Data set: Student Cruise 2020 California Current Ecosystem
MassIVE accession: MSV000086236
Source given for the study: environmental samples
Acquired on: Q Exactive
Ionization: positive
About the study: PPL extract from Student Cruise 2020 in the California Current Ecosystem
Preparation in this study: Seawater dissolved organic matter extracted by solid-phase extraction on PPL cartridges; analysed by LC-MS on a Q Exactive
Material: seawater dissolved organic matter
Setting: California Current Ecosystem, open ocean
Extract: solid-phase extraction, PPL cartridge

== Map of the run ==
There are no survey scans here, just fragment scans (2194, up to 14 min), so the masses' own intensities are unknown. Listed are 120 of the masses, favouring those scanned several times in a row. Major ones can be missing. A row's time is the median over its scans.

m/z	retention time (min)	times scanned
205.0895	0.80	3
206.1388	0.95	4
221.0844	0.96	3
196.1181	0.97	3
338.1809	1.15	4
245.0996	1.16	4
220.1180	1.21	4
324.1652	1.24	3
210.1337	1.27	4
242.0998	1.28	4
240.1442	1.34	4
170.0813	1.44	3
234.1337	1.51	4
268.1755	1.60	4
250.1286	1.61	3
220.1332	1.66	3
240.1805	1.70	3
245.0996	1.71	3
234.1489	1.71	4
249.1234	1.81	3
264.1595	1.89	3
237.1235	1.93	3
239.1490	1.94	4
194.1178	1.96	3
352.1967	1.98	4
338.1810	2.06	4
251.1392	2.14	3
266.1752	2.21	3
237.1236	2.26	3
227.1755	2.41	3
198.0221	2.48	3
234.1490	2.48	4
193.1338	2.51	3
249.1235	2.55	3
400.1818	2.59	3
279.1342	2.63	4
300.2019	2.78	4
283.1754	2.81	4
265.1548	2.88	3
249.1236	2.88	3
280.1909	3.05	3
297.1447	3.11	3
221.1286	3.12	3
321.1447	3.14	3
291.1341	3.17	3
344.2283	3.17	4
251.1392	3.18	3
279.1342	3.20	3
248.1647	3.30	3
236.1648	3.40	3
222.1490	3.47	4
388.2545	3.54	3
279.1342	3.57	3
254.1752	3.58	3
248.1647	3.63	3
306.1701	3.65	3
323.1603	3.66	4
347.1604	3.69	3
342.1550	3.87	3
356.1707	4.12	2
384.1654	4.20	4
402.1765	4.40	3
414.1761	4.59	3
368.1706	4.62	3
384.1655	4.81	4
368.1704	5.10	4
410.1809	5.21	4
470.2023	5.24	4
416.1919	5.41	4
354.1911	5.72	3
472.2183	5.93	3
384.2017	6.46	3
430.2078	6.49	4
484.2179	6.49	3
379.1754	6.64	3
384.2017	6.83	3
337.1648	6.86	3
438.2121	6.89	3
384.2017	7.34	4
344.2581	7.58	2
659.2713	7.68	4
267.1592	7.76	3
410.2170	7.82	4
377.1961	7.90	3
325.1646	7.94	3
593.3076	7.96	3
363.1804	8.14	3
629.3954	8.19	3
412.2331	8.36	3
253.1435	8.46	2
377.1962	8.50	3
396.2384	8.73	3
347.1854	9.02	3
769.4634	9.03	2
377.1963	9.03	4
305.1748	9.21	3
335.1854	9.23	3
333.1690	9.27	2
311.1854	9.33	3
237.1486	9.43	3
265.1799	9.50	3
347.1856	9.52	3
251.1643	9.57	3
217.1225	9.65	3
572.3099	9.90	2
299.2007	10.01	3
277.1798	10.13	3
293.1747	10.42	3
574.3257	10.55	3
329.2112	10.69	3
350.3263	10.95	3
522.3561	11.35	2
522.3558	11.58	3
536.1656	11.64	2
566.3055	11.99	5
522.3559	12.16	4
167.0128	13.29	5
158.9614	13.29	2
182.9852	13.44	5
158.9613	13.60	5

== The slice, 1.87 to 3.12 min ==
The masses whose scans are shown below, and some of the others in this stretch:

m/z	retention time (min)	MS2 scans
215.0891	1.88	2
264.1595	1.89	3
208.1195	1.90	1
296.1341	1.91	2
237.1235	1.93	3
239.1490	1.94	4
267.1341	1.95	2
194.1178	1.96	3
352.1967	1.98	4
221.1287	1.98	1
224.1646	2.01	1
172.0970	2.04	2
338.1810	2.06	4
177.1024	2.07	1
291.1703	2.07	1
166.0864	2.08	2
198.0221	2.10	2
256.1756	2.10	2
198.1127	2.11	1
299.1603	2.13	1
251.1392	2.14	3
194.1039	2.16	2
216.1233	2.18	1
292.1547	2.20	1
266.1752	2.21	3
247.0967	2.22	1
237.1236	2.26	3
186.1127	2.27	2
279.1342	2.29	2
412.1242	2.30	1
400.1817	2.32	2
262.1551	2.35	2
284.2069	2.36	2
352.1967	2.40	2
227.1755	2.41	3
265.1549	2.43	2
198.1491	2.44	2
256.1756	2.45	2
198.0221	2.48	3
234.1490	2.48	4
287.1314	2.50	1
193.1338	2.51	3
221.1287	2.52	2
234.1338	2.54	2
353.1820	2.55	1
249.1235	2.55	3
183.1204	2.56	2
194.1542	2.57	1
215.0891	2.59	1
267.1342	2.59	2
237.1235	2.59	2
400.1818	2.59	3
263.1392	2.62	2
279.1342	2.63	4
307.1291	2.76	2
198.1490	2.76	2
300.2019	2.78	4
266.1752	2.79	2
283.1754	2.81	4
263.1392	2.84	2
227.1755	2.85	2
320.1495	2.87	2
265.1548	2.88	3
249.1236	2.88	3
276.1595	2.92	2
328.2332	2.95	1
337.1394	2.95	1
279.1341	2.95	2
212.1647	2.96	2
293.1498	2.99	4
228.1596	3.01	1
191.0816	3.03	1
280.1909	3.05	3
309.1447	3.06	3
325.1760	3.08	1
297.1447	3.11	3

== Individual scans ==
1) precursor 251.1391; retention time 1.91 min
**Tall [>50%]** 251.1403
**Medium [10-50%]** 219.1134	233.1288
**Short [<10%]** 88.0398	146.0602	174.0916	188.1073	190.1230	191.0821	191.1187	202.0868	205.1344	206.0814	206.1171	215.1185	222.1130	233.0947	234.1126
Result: Composition C13H19N2O3+; not identified further. Estimated probability 0.99.
Fragment ions: m/z 88.0398 C3H6NO2+; m/z 146.0602 C9H8NO+; m/z 174.0916 C11H12NO+; m/z 188.1073 C12H14NO+; m/z 190.1230 C12H16NO+; m/z 191.0821 C10H11N2O2+; m/z 191.1187 C11H15N2O+; m/z 202.0868 C12H12NO2+; m/z 205.1344 C12H17N2O+; m/z 206.0814 C11H12NO3+; m/z 215.1185 C13H15N2O+; m/z 219.1134 C12H15N2O2+; m/z 222.1130 C12H16NO3+; m/z 233.1288 C13H17N2O2+; m/z 234.1126 C13H16NO3+; m/z 251.1403 C13H19N2O3+ precursor

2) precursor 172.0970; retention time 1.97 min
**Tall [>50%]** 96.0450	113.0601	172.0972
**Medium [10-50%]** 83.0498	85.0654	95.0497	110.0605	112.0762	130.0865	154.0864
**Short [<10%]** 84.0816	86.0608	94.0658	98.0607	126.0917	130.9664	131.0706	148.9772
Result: Composition C8H14NO3+; not identified further. Estimated probability 0.99.
Fragment ions: m/z 83.0498 C5H7O+; m/z 84.0816 C5H10N+; m/z 85.0654 C5H9O+; m/z 86.0608 C4H8NO+; m/z 94.0658 C6H8N+; m/z 95.0497 C6H7O+; m/z 96.0450 C5H6NO+; m/z 98.0607 C5H8NO+; m/z 110.0605 C6H8NO+; m/z 112.0762 C6H10NO+; m/z 113.0601 C6H9O2+; m/z 126.0917 C7H12NO+; m/z 130.0865 C6H12NO2+; m/z 131.0706 C6H11O3+; m/z 154.0864 C8H12NO2+; m/z 172.0972 C8H14NO3+ precursor

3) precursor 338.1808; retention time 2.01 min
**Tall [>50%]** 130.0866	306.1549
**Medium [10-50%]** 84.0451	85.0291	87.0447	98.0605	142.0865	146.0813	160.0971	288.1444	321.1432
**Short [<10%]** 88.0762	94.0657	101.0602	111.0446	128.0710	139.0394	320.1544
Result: C14H28NO8+; most likely C14H27NO8 as [M+H]+. No structure assigned. Estimated probability 0.98. Class: Organooxygen compounds.
Fragment ions: m/z 84.0451 C4H6NO+; m/z 85.0291 C4H5O2+; m/z 87.0447 C4H7O2+; m/z 88.0762 C4H10NO+; m/z 94.0657 C6H8N+; m/z 98.0605 C5H8NO+; m/z 101.0602 C5H9O2+; m/z 111.0446 C6H7O2+; m/z 128.0710 C6H10NO2+; m/z 130.0866 C6H12NO2+; m/z 139.0394 C7H7O3+; m/z 142.0865 C7H12NO2+; m/z 146.0813 C6H12NO3+; m/z 160.0971 C7H14NO3+; m/z 288.1444 C13H22NO6+; m/z 306.1549 C13H24NO7+

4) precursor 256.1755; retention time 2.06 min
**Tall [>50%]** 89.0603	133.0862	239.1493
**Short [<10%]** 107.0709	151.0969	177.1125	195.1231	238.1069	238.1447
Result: Best structure, with high confidence: pentaethylene glycol, OCCOCCOCCOCCOCCO (C10H22O6, [M+NH4]+). Estimated probability 0.91. Class: Organooxygen compounds.
Candidates for C10H22O6 [M+NH4]+, with the chance of each: pentaethylene glycol, OCCOCCOCCOCCOCCO, p=91%; none of these, p=9%
Fragment ions: m/z 89.0603 C4H9O2+ (*CCOCCO); m/z 151.0969 C6H15O4+ (*OCCOCCOCCO); m/z 177.1125 C8H17O4+ (*CCOCCOCCOCCO); m/z 195.1231 C8H19O5+ (*OCCOCCOCCOCCO); m/z 239.1493 C10H23O6+

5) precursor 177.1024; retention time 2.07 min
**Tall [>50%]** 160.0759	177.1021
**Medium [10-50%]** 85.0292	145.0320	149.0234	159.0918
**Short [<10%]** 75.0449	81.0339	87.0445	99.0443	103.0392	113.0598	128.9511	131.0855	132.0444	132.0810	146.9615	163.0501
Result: C10H13N2O+; most likely C10H12N2O as [M+H]+. No structure assigned. Estimated probability 0.92.
Fragment ions: m/z 81.0339 C5H5O+; m/z 132.0444 C8H6NO+; m/z 132.0810 C9H10N+; m/z 159.0918 C10H11N2+; m/z 160.0759 C10H10NO+; m/z 177.1021 C10H13N2O+ precursor

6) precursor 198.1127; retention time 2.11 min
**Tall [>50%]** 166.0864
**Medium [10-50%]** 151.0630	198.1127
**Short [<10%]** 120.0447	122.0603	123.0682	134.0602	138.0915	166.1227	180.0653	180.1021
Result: Composition C10H16NO3+; not identified further. Estimated probability 1.00.
Fragment ions: m/z 120.0447 C7H6NO+; m/z 122.0603 C7H8NO+; m/z 151.0630 C8H9NO2+•; m/z 166.0864 C9H12NO2+; m/z 198.1127 C10H16NO3+ precursor

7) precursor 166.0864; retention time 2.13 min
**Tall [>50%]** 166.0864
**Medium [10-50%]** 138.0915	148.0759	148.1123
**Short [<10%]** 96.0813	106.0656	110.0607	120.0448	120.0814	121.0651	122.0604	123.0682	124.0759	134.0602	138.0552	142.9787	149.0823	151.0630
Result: Composition C9H12NO2+; not identified further. Estimated probability 1.00.
Fragment ions: m/z 96.0813 C6H10N+; m/z 106.0656 C7H8N+; m/z 110.0607 C6H8NO+; m/z 120.0448 C7H6NO+; m/z 120.0814 C8H10N+; m/z 121.0651 C8H9O+; m/z 122.0604 C7H8NO+; m/z 123.0682 C7H9NO+•; m/z 124.0759 C7H10NO+; m/z 134.0602 C8H8NO+; m/z 138.0552 C7H8NO2+; m/z 138.0915 C8H12NO+; m/z 148.0759 C9H10NO+; m/z 151.0630 C8H9NO2+•; m/z 166.0864 C9H12NO2+ precursor

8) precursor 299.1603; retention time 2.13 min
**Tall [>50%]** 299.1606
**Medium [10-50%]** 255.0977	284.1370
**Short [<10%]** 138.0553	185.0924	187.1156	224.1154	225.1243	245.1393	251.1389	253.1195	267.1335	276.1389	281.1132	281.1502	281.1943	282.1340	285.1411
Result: C14H23N2O5+; most likely C14H22N2O5 as [M+H]+. No structure assigned. Estimated probability 0.92.
Fragment ions: m/z 138.0553 C7H8NO2+; m/z 185.0924 C8H13N2O3+; m/z 224.1154 C11H16N2O3+•; m/z 225.1243 C11H17N2O3+; m/z 245.1393 C12H21O5+; m/z 251.1389 C13H19N2O3+; m/z 253.1195 C12H17N2O4+; m/z 255.0977 C11H15N2O5+; m/z 281.1502 C14H21N2O4+; m/z 282.1340 C14H20NO5+; m/z 284.1370 C13H20N2O5+•; m/z 299.1606 C14H23N2O5+ precursor

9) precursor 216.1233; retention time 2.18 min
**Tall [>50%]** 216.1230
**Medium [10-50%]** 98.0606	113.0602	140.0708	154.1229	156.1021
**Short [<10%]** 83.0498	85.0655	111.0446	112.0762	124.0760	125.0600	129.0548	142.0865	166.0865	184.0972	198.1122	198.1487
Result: Composition C10H18NO4+; not identified further. Estimated probability 1.00.
Fragment ions: m/z 83.0498 C5H7O+; m/z 85.0655 C5H9O+; m/z 98.0606 C5H8NO+; m/z 111.0446 C6H7O2+; m/z 112.0762 C6H10NO+; m/z 113.0602 C6H9O2+; m/z 124.0760 C7H10NO+; m/z 125.0600 C7H9O2+; m/z 129.0548 C6H9O3+; m/z 140.0708 C7H10NO2+; m/z 142.0865 C7H12NO2+; m/z 154.1229 C9H16NO+; m/z 156.1021 C8H14NO2+; m/z 166.0865 C9H12NO2+; m/z 184.0972 C9H14NO3+; m/z 198.1122 C10H16NO3+; m/z 216.1230 C10H18NO4+ precursor

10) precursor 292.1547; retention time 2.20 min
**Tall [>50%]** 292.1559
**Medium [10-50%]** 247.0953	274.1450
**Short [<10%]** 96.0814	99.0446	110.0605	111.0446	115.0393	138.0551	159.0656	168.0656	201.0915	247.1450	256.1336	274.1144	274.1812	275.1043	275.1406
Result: Composition C16H22NO4+; not identified further. Estimated probability 0.99.
Fragment ions: m/z 96.0814 C6H10N+; m/z 99.0446 C5H7O2+; m/z 110.0605 C6H8NO+; m/z 111.0446 C6H7O2+; m/z 115.0393 C5H7O3+; m/z 138.0551 C7H8NO2+; m/z 159.0656 C7H11O4+; m/z 168.0656 C8H10NO3+; m/z 201.0915 C13H13O2+; m/z 256.1336 C16H18NO2+; m/z 274.1450 C16H20NO3+; m/z 292.1559 C16H22NO4+ precursor

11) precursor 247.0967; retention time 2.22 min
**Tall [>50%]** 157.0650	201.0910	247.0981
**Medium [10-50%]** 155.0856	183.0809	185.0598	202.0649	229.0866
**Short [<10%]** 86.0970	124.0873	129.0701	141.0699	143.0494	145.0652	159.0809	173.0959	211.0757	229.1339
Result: Composition C14H15O4+; not identified further. Estimated probability 1.00.
Fragment ions: m/z 129.0701 C10H9+; m/z 141.0699 C11H9+; m/z 143.0494 C10H7O+; m/z 145.0652 C10H9O+; m/z 155.0856 C12H11+; m/z 157.0650 C11H9O+; m/z 159.0809 C11H11O+; m/z 173.0959 C12H13O+; m/z 183.0809 C13H11O+; m/z 185.0598 C12H9O2+; m/z 201.0910 C13H13O2+; m/z 211.0757 C14H11O2+; m/z 229.0866 C14H13O3+; m/z 247.0981 C14H15O4+ precursor

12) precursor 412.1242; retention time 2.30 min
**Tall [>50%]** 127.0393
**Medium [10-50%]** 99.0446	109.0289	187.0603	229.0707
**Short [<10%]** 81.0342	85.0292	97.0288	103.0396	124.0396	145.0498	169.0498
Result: Composition C18H22NO10+; not identified further. Estimated probability 0.98.
Fragment ions: m/z 81.0342 C5H5O+; m/z 99.0446 C5H7O2+; m/z 109.0289 C6H5O2+; m/z 127.0393 C6H7O3+; m/z 145.0498 C6H9O4+; m/z 169.0498 C8H9O4+; m/z 187.0603 C8H11O5+; m/z 229.0707 C10H13O6+

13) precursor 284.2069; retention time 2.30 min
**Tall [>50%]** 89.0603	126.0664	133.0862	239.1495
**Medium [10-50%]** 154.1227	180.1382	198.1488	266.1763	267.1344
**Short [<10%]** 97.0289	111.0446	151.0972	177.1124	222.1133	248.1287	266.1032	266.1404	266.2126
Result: Composition C12H30NO6+; not identified further. Estimated probability 0.96.
Fragment ions: m/z 89.0603 C4H9O2+; m/z 97.0289 C5H5O2+; m/z 111.0446 C6H7O2+; m/z 151.0972 C6H15O4+; m/z 154.1227 C9H16NO+; m/z 180.1382 C11H18NO+; m/z 198.1488 C11H20NO2+; m/z 239.1495 C10H23O6+

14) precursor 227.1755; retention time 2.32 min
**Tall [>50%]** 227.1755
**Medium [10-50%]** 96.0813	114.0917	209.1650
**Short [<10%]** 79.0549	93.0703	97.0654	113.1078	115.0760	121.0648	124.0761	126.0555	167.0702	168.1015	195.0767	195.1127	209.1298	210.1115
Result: Composition C12H23N2O2+; not identified further. Estimated probability 1.00.
Fragment ions: m/z 79.0549 C6H7+; m/z 93.0703 C7H9+; m/z 96.0813 C6H10N+; m/z 97.0654 C6H9O+; m/z 113.1078 C6H13N2+; m/z 114.0917 C6H12NO+; m/z 115.0760 C6H11O2+; m/z 124.0761 C7H10NO+; m/z 126.0555 C6H8NO2+; m/z 168.1015 C9H14NO2+; m/z 209.1650 C12H21N2O+; m/z 227.1755 C12H23N2O2+ precursor

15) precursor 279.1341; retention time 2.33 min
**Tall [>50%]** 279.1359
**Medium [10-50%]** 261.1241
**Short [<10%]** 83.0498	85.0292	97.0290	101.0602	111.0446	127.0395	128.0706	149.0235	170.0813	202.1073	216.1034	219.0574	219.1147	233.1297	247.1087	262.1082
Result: Best ion formula, uncertain: C14H19N2O4+. Estimated probability 0.79.
Fragment ions: m/z 83.0498 C5H7O+; m/z 85.0292 C4H5O2+; m/z 97.0290 C5H5O2+; m/z 101.0602 C5H9O2+; m/z 111.0446 C6H7O2+; m/z 127.0395 C6H7O3+; m/z 128.0706 C6H10NO2+; m/z 149.0235 C8H5O3+; m/z 170.0813 C8H12NO3+; m/z 202.1073 C9H16NO4+; m/z 216.1034 C13H14NO2+; m/z 233.1297 C13H17N2O2+; m/z 247.1087 C13H15N2O3+; m/z 261.1241 C14H17N2O3+; m/z 262.1082 C14H16NO4+; m/z 279.1359 C14H19N2O4+ precursor

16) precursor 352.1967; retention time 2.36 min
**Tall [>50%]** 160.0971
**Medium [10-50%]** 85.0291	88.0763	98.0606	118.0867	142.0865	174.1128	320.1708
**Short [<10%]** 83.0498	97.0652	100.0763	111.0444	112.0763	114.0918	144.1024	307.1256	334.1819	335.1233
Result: C15H30NO8+; most likely C15H29NO8 as [M+H]+. No structure assigned. Estimated probability 0.97.
Fragment ions: m/z 83.0498 C5H7O+; m/z 85.0291 C4H5O2+; m/z 88.0763 C4H10NO+; m/z 97.0652 C6H9O+; m/z 98.0606 C5H8NO+; m/z 100.0763 C5H10NO+; m/z 111.0444 C6H7O2+; m/z 112.0763 C6H10NO+; m/z 114.0918 C6H12NO+; m/z 118.0867 C5H12NO2+; m/z 142.0865 C7H12NO2+; m/z 144.1024 C7H14NO2+; m/z 160.0971 C7H14NO3+; m/z 174.1128 C8H16NO3+; m/z 320.1708 C14H26NO7+

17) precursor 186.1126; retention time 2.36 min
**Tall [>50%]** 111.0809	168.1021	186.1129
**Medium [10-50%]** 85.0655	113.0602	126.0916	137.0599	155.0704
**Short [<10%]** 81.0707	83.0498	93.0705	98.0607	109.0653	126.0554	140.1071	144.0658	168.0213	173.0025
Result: Composition C9H16NO3+; not identified further. Estimated probability 1.00.
Fragment ions: m/z 81.0707 C6H9+; m/z 85.0655 C5H9O+; m/z 93.0705 C7H9+; m/z 109.0653 C7H9O+; m/z 111.0809 C7H11O+; m/z 113.0602 C6H9O2+; m/z 126.0554 C6H8NO2+; m/z 126.0916 C7H12NO+; m/z 137.0599 C8H9O2+; m/z 144.0658 C6H10NO3+; m/z 155.0704 C8H11O3+; m/z 168.1021 C9H14NO2+; m/z 186.1129 C9H16NO3+ precursor

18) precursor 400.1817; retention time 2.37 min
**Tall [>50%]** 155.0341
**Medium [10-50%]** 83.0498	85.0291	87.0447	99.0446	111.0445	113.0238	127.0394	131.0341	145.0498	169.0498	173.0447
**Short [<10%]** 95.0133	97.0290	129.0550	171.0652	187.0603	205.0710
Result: C15H30NO11+; most likely C15H26O11 as [M+NH4]+. No structure assigned. Estimated probability 0.97. Class: Organooxygen compounds.
Fragment ions: m/z 83.0498 C5H7O+; m/z 85.0291 C4H5O2+; m/z 87.0447 C4H7O2+; m/z 95.0133 C5H3O2+; m/z 97.0290 C5H5O2+; m/z 99.0446 C5H7O2+; m/z 111.0445 C6H7O2+; m/z 113.0238 C5H5O3+; m/z 127.0394 C6H7O3+; m/z 129.0550 C6H9O3+; m/z 131.0341 C5H7O4+; m/z 145.0498 C6H9O4+; m/z 155.0341 C7H7O4+; m/z 169.0498 C8H9O4+; m/z 171.0652 C8H11O4+; m/z 173.0447 C7H9O5+; m/z 187.0603 C8H11O5+; m/z 205.0710 C8H13O6+

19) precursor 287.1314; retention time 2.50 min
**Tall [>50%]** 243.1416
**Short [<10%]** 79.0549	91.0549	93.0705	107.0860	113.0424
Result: Ion C14H23O4S+; neutral C14H22O4S, RDBE 4; structure open.
Fragment ions: m/z 113.0424 C6H9S+; m/z 243.1416 C13H23O2S+

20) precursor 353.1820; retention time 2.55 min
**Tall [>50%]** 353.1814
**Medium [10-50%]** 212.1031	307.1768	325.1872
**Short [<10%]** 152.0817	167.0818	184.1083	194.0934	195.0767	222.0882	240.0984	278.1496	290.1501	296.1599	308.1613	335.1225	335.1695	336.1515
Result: Composition C16H25N4O5+; not identified further. Estimated probability 1.00.
Fragment ions: m/z 152.0817 C7H10N3O+; m/z 167.0818 C8H11N2O2+; m/z 184.1083 C8H14N3O2+; m/z 194.0934 C9H12N3O2+; m/z 195.0767 C9H11N2O3+; m/z 212.1031 C9H14N3O3+; m/z 222.0882 C10H12N3O3+; m/z 240.0984 C10H14N3O4+; m/z 290.1501 C15H20N3O3+; m/z 307.1768 C15H23N4O3+; m/z 308.1613 C15H22N3O4+; m/z 325.1872 C15H25N4O4+; m/z 353.1814 C16H25N4O5+ precursor

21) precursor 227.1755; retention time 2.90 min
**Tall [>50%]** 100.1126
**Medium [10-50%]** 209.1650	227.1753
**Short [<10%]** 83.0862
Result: Composition C12H23N2O2+; not identified further. Estimated probability 1.00.
Fragment ions: m/z 100.1126 C6H14N+; m/z 209.1650 C12H21N2O+; m/z 227.1753 C12H23N2O2+ precursor

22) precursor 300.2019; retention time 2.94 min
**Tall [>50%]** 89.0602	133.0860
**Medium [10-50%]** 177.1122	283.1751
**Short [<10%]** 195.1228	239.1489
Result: Best structure, with high confidence: Hexaethylene glycol, OCCOCCOCCOCCOCCOCCO (C12H26O7, [M+NH4]+). Estimated probability 0.95.
Candidates for C12H26O7 [M+NH4]+, with the chance of each: Hexaethylene glycol, OCCOCCOCCOCCOCCOCCO, p=95%; none of these, p=5%
Fragment ions: m/z 89.0602 C4H9O2+ (*CCOCCO); m/z 283.1751 C12H27O7+

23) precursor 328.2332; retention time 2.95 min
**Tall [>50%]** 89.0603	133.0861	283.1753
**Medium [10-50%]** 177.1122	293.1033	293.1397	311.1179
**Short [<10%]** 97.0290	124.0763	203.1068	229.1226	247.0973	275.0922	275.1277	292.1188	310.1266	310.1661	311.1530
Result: C14H34NO7+; most likely C14H30O7 as [M+NH4]+. No structure assigned. Estimated probability 0.95.
Fragment ions: m/z 89.0603 C4H9O2+; m/z 97.0290 C5H5O2+; m/z 177.1122 C8H17O4+; m/z 283.1753 C12H27O7+

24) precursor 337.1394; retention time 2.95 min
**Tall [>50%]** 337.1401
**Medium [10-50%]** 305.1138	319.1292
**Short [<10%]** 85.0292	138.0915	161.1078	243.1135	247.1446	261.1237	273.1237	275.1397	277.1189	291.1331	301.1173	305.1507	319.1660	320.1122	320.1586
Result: Composition C16H21N2O6+; not identified further. Estimated probability 1.00.
Fragment ions: m/z 85.0292 C4H5O2+; m/z 138.0915 C8H12NO+; m/z 161.1078 C10H13N2+; m/z 243.1135 C14H15N2O2+; m/z 247.1446 C14H19N2O2+; m/z 261.1237 C14H17N2O3+; m/z 273.1237 C15H17N2O3+; m/z 275.1397 C15H19N2O3+; m/z 277.1189 C14H17N2O4+; m/z 305.1138 C15H17N2O5+; m/z 319.1292 C16H19N2O5+; m/z 337.1401 C16H21N2O6+ precursor

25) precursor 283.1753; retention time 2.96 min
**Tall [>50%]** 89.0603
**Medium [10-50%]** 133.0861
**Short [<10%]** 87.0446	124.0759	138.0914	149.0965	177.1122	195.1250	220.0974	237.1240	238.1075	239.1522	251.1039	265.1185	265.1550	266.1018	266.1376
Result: Appears at about the same time as scan 22, and the two masses fit one molecule, C12H26O7, as [M+NH4]+ there and [M+H]+ here. Likely Hexaethylene glycol, OCCOCCOCCOCCOCCOCCO (C12H26O7, [M+H]+). Estimated probability 0.82.
Candidates for C12H26O7 [M+H]+, with the chance of each: Hexaethylene glycol, OCCOCCOCCOCCOCCOCCO, p=82%; none of these, p=18%
Fragment ions: m/z 89.0603 C4H9O2+ (*CCOCCO); m/z 177.1122 C8H17O4+ (*CCOCCOCCOCCO)

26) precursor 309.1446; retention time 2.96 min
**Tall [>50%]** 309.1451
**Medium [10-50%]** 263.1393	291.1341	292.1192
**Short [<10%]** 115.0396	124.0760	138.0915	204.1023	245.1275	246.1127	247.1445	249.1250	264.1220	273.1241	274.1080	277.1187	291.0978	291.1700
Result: Composition C15H21N2O5+; not identified further. Estimated probability 0.99.
Fragment ions: m/z 115.0396 C5H7O3+; m/z 124.0760 C7H10NO+; m/z 138.0915 C8H12NO+; m/z 204.1023 C12H14NO2+; m/z 246.1127 C14H16NO3+; m/z 247.1445 C14H19N2O2+; m/z 249.1250 C13H17N2O3+; m/z 263.1393 C14H19N2O3+; m/z 273.1241 C15H17N2O3+; m/z 274.1080 C15H16NO4+; m/z 277.1187 C14H17N2O4+; m/z 291.1341 C15H19N2O4+; m/z 292.1192 C15H18NO5+; m/z 309.1451 C15H21N2O5+ precursor

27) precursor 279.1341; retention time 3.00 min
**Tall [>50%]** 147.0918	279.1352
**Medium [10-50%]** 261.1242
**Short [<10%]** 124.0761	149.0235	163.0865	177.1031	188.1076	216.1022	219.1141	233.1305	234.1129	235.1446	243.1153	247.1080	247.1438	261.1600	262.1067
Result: Composition C14H19N2O4+; not identified further. Estimated probability 0.95.
Fragment ions: m/z 124.0761 C7H10NO+; m/z 147.0918 C9H11N2+; m/z 149.0235 C8H5O3+; m/z 163.0865 C9H11N2O+; m/z 177.1031 C10H13N2O+; m/z 188.1076 C12H14NO+; m/z 216.1022 C13H14NO2+; m/z 219.1141 C12H15N2O2+; m/z 234.1129 C13H16NO3+; m/z 235.1446 C13H19N2O2+; m/z 247.1080 C13H15N2O3+; m/z 261.1242 C14H17N2O3+; m/z 279.1352 C14H19N2O4+ precursor

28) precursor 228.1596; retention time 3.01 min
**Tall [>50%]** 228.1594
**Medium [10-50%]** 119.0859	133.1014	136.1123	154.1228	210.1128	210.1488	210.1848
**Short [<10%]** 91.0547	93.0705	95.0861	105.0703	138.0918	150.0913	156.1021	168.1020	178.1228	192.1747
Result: C12H22NO3+; most likely C12H21NO3 as [M+H]+. No structure assigned. Estimated probability 0.94.
Fragment ions: m/z 91.0547 C7H7+; m/z 93.0705 C7H9+; m/z 95.0861 C7H11+; m/z 105.0703 C8H9+; m/z 119.0859 C9H11+; m/z 136.1123 C9H14N+; m/z 138.0918 C8H12NO+; m/z 150.0913 C9H12NO+; m/z 154.1228 C9H16NO+; m/z 156.1021 C8H14NO2+; m/z 168.1020 C9H14NO2+; m/z 178.1228 C11H16NO+; m/z 210.1488 C12H20NO2+; m/z 228.1594 C12H22NO3+ precursor

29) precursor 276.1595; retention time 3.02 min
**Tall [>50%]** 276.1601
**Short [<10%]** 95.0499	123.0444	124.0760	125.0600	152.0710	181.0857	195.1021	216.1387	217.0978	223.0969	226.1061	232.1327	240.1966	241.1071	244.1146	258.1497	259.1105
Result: Composition C16H22NO3+; not identified further. Estimated probability 0.94.
Fragment ions: m/z 95.0499 C6H7O+; m/z 123.0444 C7H7O2+; m/z 124.0760 C7H10NO+; m/z 125.0600 C7H9O2+; m/z 152.0710 C8H10NO2+; m/z 181.0857 C10H13O3+; m/z 195.1021 C11H15O3+; m/z 216.1387 C14H18NO+; m/z 258.1497 C16H20NO2+; m/z 276.1601 C16H22NO3+ precursor

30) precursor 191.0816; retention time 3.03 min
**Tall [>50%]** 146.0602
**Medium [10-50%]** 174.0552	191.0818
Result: Composition C10H11N2O2+; not identified further. Estimated probability 1.00.
Fragment ions: m/z 146.0602 C9H8NO+; m/z 174.0552 C10H8NO2+; m/z 191.0818 C10H11N2O2+ precursor

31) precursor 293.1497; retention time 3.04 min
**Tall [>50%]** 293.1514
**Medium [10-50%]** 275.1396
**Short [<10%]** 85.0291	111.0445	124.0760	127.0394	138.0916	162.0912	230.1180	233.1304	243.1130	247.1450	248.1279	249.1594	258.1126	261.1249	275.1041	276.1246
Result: Composition C15H21N2O4+; not identified further. Estimated probability 1.00.
Fragment ions: m/z 85.0291 C4H5O2+; m/z 111.0445 C6H7O2+; m/z 124.0760 C7H10NO+; m/z 127.0394 C6H7O3+; m/z 138.0916 C8H12NO+; m/z 162.0912 C10H12NO+; m/z 230.1180 C14H16NO2+; m/z 243.1130 C14H15N2O2+; m/z 247.1450 C14H19N2O2+; m/z 258.1126 C15H16NO3+; m/z 261.1249 C14H17N2O3+; m/z 275.1396 C15H19N2O3+; m/z 276.1246 C15H18NO4+; m/z 293.1514 C15H21N2O4+ precursor

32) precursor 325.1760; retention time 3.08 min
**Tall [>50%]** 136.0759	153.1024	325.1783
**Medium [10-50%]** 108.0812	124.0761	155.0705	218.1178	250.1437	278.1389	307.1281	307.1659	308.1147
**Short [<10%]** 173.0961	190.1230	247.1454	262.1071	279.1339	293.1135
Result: Composition C16H25N2O5+; not identified further. Estimated probability 0.98.
Fragment ions: m/z 108.0812 C7H10N+; m/z 124.0761 C7H10NO+; m/z 136.0759 C8H10NO+; m/z 153.1024 C8H13N2O+; m/z 155.0705 C8H11O3+; m/z 173.0961 C12H13O+; m/z 190.1230 C12H16NO+; m/z 218.1178 C13H16NO2+; m/z 247.1454 C14H19N2O2+; m/z 250.1437 C14H20NO3+; m/z 278.1389 C15H20NO4+; m/z 307.1659 C16H23N2O4+; m/z 325.1783 C16H25N2O5+ precursor

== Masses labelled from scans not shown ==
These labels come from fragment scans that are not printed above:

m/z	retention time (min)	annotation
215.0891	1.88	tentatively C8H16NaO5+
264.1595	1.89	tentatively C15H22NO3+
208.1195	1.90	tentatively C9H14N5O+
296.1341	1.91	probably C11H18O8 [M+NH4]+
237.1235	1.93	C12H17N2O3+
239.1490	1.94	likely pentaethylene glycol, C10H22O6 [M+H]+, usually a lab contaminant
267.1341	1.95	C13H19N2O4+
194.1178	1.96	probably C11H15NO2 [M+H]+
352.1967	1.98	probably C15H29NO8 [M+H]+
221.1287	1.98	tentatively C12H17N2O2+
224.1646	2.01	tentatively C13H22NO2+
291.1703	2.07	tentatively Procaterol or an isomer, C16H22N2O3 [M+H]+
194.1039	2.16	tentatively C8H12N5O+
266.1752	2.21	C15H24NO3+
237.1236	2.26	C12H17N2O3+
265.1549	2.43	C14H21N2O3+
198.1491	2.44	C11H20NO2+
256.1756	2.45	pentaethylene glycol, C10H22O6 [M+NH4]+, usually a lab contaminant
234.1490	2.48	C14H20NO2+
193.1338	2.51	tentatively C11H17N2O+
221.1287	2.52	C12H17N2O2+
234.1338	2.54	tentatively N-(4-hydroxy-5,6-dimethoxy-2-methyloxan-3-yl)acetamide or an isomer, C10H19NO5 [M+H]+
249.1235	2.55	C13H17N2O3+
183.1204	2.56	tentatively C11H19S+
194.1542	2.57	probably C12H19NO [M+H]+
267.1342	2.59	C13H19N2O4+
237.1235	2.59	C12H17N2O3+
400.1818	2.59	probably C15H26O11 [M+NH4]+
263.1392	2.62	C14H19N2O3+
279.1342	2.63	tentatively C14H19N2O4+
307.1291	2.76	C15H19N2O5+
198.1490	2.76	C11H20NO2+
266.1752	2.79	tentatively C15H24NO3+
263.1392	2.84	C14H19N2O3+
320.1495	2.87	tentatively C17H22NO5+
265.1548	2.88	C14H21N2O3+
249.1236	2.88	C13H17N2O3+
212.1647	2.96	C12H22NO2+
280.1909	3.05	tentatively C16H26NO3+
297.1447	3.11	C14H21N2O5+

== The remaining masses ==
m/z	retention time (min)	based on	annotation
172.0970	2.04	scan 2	C8H14NO3+
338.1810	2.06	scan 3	probably C14H27NO8 [M+H]+
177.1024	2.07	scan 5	probably C10H12N2O [M+H]+
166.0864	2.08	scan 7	C9H12NO2+
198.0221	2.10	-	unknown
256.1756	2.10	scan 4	pentaethylene glycol, C10H22O6 [M+NH4]+, usually a lab contaminant
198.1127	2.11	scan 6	C10H16NO3+
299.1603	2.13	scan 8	probably C14H22N2O5 [M+H]+
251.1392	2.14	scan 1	C13H19N2O3+
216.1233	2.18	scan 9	C10H18NO4+
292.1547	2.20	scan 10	C16H22NO4+
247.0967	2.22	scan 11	C14H15O4+
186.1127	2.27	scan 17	C9H16NO3+
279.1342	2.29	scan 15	tentatively C14H19N2O4+
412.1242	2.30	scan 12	C18H22NO10+
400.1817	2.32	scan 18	probably C15H26O11 [M+NH4]+
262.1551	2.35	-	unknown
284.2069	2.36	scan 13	C12H30NO6+
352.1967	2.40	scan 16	probably C15H29NO8 [M+H]+
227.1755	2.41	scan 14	C12H23N2O2+
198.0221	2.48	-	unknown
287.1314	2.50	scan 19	C14H23O4S+
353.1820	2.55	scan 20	C16H25N4O5+
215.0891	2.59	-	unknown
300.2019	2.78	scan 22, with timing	probably [M+NH4]+ of the molecule that gives 283.1754 (likely Hexaethylene glycol), usually a lab contaminant
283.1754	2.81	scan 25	likely Hexaethylene glycol, C12H26O7 [M+H]+, usually a lab contaminant
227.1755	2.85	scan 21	C12H23N2O2+
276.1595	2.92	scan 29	C16H22NO3+
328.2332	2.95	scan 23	probably C14H30O7 [M+NH4]+
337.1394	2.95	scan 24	C16H21N2O6+
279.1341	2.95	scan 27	C14H19N2O4+
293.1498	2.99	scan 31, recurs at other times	C15H21N2O4+ (perhaps background, or a peak's tail)
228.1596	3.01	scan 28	probably C12H21NO3 [M+H]+
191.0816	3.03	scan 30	C10H11N2O2+
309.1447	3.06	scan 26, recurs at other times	C15H21N2O5+ (perhaps background, or a peak's tail)
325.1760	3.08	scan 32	C16H25N2O5+

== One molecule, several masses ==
- At 2.81 min, 2 masses probably come from one molecule, likely Hexaethylene glycol (C12H26O7), usually a lab contaminant: 283.1754 [M+H]+ and 300.2019 [M+NH4]+.